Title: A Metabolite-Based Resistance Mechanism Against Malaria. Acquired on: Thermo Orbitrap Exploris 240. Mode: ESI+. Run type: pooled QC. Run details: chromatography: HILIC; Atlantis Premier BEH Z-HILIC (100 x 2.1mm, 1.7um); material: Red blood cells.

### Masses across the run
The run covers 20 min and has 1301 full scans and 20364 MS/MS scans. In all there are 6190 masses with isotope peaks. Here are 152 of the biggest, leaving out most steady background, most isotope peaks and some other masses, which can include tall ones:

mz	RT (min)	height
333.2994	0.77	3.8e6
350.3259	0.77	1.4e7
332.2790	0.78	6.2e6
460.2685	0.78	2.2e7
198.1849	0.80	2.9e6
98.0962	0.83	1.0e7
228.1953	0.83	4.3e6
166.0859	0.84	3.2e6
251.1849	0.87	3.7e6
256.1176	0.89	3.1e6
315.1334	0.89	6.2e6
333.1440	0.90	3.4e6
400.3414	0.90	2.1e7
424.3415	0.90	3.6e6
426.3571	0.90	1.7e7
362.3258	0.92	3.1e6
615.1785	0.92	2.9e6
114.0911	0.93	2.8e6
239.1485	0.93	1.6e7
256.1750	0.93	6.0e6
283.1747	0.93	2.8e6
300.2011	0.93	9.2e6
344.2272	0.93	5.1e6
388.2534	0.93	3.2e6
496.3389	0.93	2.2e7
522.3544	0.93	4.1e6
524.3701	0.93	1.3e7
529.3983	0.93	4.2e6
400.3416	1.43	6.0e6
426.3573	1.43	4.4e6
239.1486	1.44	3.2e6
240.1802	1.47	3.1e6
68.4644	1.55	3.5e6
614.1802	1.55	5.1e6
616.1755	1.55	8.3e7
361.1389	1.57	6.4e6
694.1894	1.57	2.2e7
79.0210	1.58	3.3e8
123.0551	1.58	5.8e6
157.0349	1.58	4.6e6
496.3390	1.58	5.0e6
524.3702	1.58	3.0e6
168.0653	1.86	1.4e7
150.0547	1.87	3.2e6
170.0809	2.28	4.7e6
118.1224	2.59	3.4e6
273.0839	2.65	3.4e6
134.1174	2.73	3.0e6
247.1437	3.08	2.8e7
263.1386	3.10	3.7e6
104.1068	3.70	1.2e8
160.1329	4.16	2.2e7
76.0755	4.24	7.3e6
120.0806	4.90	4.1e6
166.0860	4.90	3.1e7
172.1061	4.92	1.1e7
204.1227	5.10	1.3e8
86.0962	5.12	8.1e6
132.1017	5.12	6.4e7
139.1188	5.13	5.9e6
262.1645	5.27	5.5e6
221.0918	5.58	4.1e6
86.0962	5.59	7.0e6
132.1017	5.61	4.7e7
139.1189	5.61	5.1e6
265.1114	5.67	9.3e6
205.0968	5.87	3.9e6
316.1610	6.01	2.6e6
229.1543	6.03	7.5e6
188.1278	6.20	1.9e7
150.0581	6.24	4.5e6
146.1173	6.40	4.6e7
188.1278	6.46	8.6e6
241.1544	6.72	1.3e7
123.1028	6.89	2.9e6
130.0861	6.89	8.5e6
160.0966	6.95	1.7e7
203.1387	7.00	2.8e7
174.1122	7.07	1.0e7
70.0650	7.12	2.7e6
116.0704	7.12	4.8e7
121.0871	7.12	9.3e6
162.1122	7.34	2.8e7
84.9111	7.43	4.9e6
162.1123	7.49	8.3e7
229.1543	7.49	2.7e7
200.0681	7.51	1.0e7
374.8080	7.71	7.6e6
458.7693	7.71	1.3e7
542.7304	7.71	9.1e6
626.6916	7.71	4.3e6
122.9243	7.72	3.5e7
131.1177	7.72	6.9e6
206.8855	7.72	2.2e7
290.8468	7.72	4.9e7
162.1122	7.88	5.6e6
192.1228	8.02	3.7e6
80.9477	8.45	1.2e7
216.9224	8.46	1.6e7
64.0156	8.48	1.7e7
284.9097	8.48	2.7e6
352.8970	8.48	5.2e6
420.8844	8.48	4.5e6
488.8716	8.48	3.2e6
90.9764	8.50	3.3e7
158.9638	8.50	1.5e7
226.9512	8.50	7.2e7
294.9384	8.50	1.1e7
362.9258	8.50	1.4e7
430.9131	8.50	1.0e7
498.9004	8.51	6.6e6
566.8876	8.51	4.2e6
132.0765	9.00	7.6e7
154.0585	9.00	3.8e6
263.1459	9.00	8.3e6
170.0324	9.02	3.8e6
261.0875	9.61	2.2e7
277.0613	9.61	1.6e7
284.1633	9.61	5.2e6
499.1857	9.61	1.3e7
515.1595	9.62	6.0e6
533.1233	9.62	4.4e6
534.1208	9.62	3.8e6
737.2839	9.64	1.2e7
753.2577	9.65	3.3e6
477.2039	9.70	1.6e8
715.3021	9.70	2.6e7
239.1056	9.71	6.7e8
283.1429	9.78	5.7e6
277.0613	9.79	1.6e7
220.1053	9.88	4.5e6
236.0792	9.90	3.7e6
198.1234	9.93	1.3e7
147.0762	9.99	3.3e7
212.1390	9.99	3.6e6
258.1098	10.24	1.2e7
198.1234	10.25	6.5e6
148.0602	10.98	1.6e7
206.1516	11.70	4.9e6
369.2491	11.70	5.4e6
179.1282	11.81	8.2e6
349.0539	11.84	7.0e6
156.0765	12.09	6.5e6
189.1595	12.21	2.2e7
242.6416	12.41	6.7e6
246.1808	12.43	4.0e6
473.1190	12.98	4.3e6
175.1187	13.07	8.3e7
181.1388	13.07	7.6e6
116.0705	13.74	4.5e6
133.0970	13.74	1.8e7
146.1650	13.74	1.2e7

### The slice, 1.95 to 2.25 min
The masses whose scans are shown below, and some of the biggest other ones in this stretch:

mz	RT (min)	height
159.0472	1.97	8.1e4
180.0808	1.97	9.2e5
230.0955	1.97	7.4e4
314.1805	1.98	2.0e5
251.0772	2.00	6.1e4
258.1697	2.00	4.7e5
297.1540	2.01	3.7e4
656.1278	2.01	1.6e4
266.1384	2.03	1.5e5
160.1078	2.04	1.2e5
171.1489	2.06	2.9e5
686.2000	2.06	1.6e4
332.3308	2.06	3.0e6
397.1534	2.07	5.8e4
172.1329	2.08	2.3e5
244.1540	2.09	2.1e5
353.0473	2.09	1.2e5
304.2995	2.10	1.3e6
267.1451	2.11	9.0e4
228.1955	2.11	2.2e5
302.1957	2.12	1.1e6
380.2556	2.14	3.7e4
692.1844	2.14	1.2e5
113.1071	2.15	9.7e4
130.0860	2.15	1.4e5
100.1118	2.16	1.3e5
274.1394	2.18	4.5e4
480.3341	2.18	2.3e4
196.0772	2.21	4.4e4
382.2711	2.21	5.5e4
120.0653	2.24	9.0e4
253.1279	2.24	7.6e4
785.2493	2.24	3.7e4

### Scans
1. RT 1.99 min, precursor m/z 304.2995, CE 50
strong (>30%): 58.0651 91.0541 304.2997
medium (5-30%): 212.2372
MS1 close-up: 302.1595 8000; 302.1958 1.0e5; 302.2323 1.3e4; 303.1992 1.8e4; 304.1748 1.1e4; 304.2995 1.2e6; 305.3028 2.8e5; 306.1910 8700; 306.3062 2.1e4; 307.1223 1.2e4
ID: The ion is C21H38N+. Estimated probability 1.00.
Annotated peaks: m/z 304.2997 C21H38N+ (precursor); m/z 212.2372 C14H30N+; m/z 91.0541 C7H7+; m/z 58.0651 C3H8N+

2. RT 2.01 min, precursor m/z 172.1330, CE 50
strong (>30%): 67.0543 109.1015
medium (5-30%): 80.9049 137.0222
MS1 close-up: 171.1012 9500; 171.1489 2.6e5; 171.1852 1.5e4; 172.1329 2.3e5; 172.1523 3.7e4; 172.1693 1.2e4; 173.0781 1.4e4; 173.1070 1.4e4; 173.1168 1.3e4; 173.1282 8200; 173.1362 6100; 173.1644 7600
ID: The ion is C9H18NO2+. Estimated probability 0.99.
Annotated peaks: m/z 109.1015 C8H13+; m/z 67.0543 C5H7+

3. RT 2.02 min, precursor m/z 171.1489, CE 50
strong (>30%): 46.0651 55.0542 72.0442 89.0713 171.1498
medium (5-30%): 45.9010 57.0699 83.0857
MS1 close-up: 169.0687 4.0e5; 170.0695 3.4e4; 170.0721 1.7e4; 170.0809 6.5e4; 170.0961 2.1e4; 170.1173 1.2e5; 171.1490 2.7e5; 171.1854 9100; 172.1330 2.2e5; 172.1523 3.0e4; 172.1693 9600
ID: Best structure, with high confidence: 3-Cyclohexyl-1,1-dimethylurea, CN(C)C(=O)NC1CCCCC1 (C9H18N2O, [M+H]+). Estimated probability 0.92.
Candidates for C9H18N2O [M+H]+, with the chance of each: 0.92 3-Cyclohexyl-1,1-dimethylurea, CN(C)C(=O)NC1CCCCC1; 0.08 other
Annotated peaks: m/z 171.1498 C9H19N2O+ (precursor); m/z 89.0713 C3H9N2O+; m/z 83.0857 C6H11+; m/z 72.0442 C3H6NO+; m/z 57.0699 C4H9+; m/z 55.0542 C4H7+; m/z 46.0651 C2H8N+

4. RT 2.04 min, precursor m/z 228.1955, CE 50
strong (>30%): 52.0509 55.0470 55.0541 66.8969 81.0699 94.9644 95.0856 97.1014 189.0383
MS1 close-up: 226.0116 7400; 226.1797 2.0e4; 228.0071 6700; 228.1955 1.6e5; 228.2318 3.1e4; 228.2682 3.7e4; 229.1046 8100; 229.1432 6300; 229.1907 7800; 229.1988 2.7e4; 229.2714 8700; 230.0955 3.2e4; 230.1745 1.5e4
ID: The ion is C13H26NO2+. Estimated probability 1.00.
Annotated peaks: m/z 97.1014 C7H13+; m/z 95.0856 C7H11+; m/z 81.0699 C6H9+; m/z 55.0541 C4H7+

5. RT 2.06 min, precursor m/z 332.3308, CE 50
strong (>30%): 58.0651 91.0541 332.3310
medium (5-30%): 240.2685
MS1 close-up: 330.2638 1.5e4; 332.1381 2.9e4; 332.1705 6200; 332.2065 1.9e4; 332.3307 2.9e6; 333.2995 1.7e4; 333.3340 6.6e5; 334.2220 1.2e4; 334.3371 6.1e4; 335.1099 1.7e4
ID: Benzyl-dimethyl-tetradecylammonium, CCCCCCCCCCCCCC[N+](C)(C)Cc1ccccc1 or a close isomer (C23H42N, [M]+). Estimated probability 0.97.
Annotated peaks: m/z 332.3310 C23H42N+ (precursor); m/z 240.2685 C16H34N+; m/z 91.0541 C7H7+; m/z 58.0651 C3H8N+

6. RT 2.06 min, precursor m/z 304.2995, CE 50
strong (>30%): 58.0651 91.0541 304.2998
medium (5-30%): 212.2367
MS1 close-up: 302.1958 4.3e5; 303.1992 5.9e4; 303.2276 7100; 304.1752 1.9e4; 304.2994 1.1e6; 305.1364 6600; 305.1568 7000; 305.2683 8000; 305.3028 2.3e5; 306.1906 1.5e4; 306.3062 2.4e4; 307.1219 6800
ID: The ion is C21H38N+. Estimated probability 1.00. Class: Benzene and substituted derivatives.
Annotated peaks: m/z 304.2998 C21H38N+ (precursor); m/z 212.2367 C14H30N+; m/z 91.0541 C7H7+; m/z 58.0651 C3H8N+

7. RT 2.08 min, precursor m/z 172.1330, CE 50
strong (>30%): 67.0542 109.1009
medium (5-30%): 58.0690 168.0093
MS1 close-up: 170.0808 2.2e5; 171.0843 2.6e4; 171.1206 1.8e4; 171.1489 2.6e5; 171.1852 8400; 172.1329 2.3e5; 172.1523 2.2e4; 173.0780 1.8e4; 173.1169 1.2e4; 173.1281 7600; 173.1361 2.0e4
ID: The ion is C9H18NO2+. Estimated probability 0.99.
Annotated peaks: m/z 109.1009 C8H13+; m/z 67.0542 C5H7+

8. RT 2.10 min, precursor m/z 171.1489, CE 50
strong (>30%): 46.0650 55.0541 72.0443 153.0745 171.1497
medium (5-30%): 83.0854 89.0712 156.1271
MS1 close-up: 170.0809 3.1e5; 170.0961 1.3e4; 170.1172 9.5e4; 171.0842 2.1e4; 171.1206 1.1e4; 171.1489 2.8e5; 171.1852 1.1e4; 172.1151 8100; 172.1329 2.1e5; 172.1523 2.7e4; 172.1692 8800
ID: Best structure, with high confidence: 3-Cyclohexyl-1,1-dimethylurea, CN(C)C(=O)NC1CCCCC1 (C9H18N2O, [M+H]+). Estimated probability 0.91.
Candidates for C9H18N2O [M+H]+, with the chance of each: 0.91 3-Cyclohexyl-1,1-dimethylurea, CN(C)C(=O)NC1CCCCC1; 0.09 other
Annotated peaks: m/z 171.1497 C9H19N2O+ (precursor); m/z 89.0712 C3H9N2O+; m/z 83.0854 C6H11+; m/z 72.0443 C3H6NO+; m/z 55.0541 C4H7+; m/z 46.0650 C2H8N+

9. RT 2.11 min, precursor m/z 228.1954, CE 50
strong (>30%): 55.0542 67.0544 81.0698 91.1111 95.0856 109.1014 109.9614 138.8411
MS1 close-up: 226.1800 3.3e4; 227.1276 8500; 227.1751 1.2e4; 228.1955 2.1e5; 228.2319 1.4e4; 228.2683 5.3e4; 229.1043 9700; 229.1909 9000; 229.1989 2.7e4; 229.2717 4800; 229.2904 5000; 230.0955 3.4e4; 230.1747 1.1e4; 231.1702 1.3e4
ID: The ion is C13H26NO2+. Estimated probability 1.00.
Annotated peaks: m/z 109.1014 C8H13+; m/z 95.0856 C7H11+; m/z 81.0698 C6H9+; m/z 67.0544 C5H7+; m/z 55.0542 C4H7+

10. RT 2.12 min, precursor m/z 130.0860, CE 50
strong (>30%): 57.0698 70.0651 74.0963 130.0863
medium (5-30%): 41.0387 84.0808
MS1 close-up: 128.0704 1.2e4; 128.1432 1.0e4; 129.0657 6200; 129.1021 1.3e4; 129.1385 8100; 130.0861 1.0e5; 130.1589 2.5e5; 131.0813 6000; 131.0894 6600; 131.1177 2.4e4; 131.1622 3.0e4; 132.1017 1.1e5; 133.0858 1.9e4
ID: C6H12NO2+; most likely C6H11NO2 as [M+H]+. No structure assigned. Estimated probability 0.98.
Candidates for C6H11NO2 [M+H]+, with the chance of each: 0.05 O=C(O)CC1CCCN1; 0.05 Methyl D-prolinate, COC(=O)C1CCCN1; 0.90 other
Annotated peaks: m/z 130.0863 C6H12NO2+ (precursor); m/z 84.0808 C5H10N+; m/z 74.0963 C4H12N+; m/z 70.0651 C4H8N+; m/z 57.0698 C4H9+; m/z 41.0387 C3H5+

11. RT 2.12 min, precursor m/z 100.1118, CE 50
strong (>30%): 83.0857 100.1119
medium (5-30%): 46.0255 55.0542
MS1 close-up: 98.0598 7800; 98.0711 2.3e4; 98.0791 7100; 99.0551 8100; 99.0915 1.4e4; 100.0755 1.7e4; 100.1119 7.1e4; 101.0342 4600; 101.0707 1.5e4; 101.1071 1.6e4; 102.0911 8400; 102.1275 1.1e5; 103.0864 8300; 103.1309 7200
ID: The ion is C6H14N+. Estimated probability 1.00.
Annotated peaks: m/z 100.1119 C6H14N+ (precursor); m/z 83.0857 C6H11+; m/z 55.0542 C4H7+

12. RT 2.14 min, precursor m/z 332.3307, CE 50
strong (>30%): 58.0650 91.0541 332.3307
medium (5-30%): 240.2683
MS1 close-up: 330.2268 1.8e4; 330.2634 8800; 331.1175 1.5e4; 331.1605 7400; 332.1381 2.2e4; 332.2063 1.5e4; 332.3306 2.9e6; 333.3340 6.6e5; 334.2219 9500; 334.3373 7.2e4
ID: Benzyl-dimethyl-tetradecylammonium, CCCCCCCCCCCCCC[N+](C)(C)Cc1ccccc1 or a close isomer (C23H42N, [M]+). Estimated probability 0.97.
Annotated peaks: m/z 332.3307 C23H42N+ (precursor); m/z 240.2683 C16H34N+; m/z 91.0541 C7H7+; m/z 58.0650 C3H8N+

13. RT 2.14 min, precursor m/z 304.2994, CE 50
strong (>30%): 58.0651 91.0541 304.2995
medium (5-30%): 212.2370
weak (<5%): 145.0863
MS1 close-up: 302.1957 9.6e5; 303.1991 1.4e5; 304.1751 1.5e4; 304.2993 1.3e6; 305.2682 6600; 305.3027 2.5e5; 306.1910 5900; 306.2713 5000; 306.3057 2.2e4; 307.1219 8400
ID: The ion is C21H38N+. Estimated probability 1.00. Class: Benzene and substituted derivatives.
Annotated peaks: m/z 304.2995 C21H38N+ (precursor); m/z 212.2370 C14H30N+; m/z 91.0541 C7H7+; m/z 58.0651 C3H8N+

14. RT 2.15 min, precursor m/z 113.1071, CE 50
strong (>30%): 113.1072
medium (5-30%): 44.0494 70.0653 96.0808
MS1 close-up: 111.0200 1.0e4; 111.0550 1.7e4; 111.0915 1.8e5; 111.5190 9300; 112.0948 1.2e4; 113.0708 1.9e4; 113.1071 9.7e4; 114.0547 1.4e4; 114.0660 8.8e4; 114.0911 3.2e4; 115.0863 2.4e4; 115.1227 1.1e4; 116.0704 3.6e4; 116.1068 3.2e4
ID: The ion is C6H13N2+. Estimated probability 1.00.
Candidates for C6H12N2 [M+H]+, with the chance of each: 0.06 2,4,5-trimethyl-2,3-dihydro-1H-imidazole, CC1=C(C)NC(C)N1; 0.06 5,6-dimethyl-1,2,3,6-tetrahydropyrazine, CC1=NCCNC1C; 0.06 1,2,3,6,7,8-hexahydro-1,4-diazocine, C1=NCCNCCC1; 0.03 1-[(2R)-pyrrolidin-2-yl]ethanimine, CC(=N)C1CCCN1; 0.79 other
Annotated peaks: m/z 113.1072 C6H13N2+ (precursor); m/z 96.0808 C6H10N+; m/z 70.0653 C4H8N+; m/z 44.0494 C2H6N+

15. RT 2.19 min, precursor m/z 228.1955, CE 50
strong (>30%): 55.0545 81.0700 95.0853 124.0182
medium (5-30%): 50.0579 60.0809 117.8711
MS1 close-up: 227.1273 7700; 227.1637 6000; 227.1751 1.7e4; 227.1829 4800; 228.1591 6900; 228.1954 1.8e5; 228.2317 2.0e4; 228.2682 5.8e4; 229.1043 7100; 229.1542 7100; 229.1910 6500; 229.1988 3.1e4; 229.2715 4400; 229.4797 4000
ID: The ion is C13H26NO2+. Estimated probability 1.00.
Annotated peaks: m/z 95.0853 C7H11+; m/z 81.0700 C6H9+; m/z 55.0545 C4H7+

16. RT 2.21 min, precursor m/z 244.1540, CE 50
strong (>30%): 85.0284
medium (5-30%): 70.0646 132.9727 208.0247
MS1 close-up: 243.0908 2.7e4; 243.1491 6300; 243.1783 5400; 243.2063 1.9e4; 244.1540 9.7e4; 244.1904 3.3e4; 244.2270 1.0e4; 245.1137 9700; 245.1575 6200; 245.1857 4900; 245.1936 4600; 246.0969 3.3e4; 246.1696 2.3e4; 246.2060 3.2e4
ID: The ion is C12H22NO4+. Estimated probability 0.96.
Annotated peaks: m/z 85.0284 C4H5O2+; m/z 70.0646 C4H8N+

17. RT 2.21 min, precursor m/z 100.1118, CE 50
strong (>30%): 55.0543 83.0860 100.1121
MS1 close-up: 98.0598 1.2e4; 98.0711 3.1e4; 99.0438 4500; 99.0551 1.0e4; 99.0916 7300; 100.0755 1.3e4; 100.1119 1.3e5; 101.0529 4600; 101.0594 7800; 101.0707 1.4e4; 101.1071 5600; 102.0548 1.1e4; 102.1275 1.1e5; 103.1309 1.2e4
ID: The ion is C6H14N+. Estimated probability 1.00.
Annotated peaks: m/z 100.1121 C6H14N+ (precursor); m/z 83.0860 C6H11+; m/z 55.0543 C4H7+

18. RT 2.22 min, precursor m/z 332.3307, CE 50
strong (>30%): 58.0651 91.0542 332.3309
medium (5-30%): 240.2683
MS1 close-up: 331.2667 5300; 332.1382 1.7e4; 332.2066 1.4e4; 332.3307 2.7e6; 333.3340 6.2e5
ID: Benzyl-dimethyl-tetradecylammonium, CCCCCCCCCCCCCC[N+](C)(C)Cc1ccccc1 or a close isomer (C23H42N, [M]+). Estimated probability 0.97.
Annotated peaks: m/z 332.3309 C23H42N+ (precursor); m/z 240.2683 C16H34N+; m/z 91.0542 C7H7+; m/z 58.0651 C3H8N+

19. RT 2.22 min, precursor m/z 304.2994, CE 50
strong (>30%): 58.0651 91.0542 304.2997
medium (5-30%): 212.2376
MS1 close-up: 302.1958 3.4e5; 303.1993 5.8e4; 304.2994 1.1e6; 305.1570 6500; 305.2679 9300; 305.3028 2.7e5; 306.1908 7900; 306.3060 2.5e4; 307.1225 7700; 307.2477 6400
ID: Benzododecinium, CCCCCCCCCCCC[N+](C)(C)Cc1ccccc1 or a close isomer (C21H38N, [M]+). Estimated probability 0.97.
Annotated peaks: m/z 304.2997 C21H38N+ (precursor); m/z 212.2376 C14H30N+; m/z 91.0542 C7H7+; m/z 58.0651 C3H8N+

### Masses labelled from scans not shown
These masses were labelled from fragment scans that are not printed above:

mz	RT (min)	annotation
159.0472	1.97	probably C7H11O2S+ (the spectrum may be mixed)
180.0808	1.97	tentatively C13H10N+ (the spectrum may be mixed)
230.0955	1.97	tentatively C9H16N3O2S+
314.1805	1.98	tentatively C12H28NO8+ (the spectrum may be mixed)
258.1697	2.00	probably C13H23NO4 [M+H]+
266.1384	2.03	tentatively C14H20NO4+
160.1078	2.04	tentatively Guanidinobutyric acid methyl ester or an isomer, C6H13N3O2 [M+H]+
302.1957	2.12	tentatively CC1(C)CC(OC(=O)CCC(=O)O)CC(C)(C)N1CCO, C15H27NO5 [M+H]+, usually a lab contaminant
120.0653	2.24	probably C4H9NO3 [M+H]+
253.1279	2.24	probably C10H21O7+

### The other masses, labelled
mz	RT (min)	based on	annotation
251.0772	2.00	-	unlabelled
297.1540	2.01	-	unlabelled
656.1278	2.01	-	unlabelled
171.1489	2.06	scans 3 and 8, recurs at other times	3-Cyclohexyl-1,1-dimethylurea, C9H18N2O [M+H]+ (perhaps background, or a peak's tail)
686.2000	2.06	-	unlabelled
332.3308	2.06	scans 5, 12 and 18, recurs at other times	Benzyl-dimethyl-tetradecylammonium or an isomer, C23H42N [M]+, usually a lab contaminant (perhaps background, or a peak's tail)
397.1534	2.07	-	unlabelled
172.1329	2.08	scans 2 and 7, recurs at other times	C9H18NO2+ (perhaps background, or a peak's tail)
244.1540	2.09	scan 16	C12H22NO4+
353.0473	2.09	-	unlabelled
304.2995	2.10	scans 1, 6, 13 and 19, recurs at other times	Benzododecinium or an isomer, C21H38N [M]+, usually a lab contaminant (perhaps background, or a peak's tail)
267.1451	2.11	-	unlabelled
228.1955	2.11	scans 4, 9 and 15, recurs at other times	C13H26NO2+ (perhaps background, or a peak's tail)
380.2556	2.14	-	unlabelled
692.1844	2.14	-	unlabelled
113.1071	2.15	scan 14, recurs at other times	C6H13N2+ (perhaps background, or a peak's tail)
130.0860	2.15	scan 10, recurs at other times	probably C6H11NO2 [M+H]+ (perhaps background, or a peak's tail)
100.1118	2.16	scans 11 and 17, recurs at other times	C6H14N+ (perhaps background, or a peak's tail)
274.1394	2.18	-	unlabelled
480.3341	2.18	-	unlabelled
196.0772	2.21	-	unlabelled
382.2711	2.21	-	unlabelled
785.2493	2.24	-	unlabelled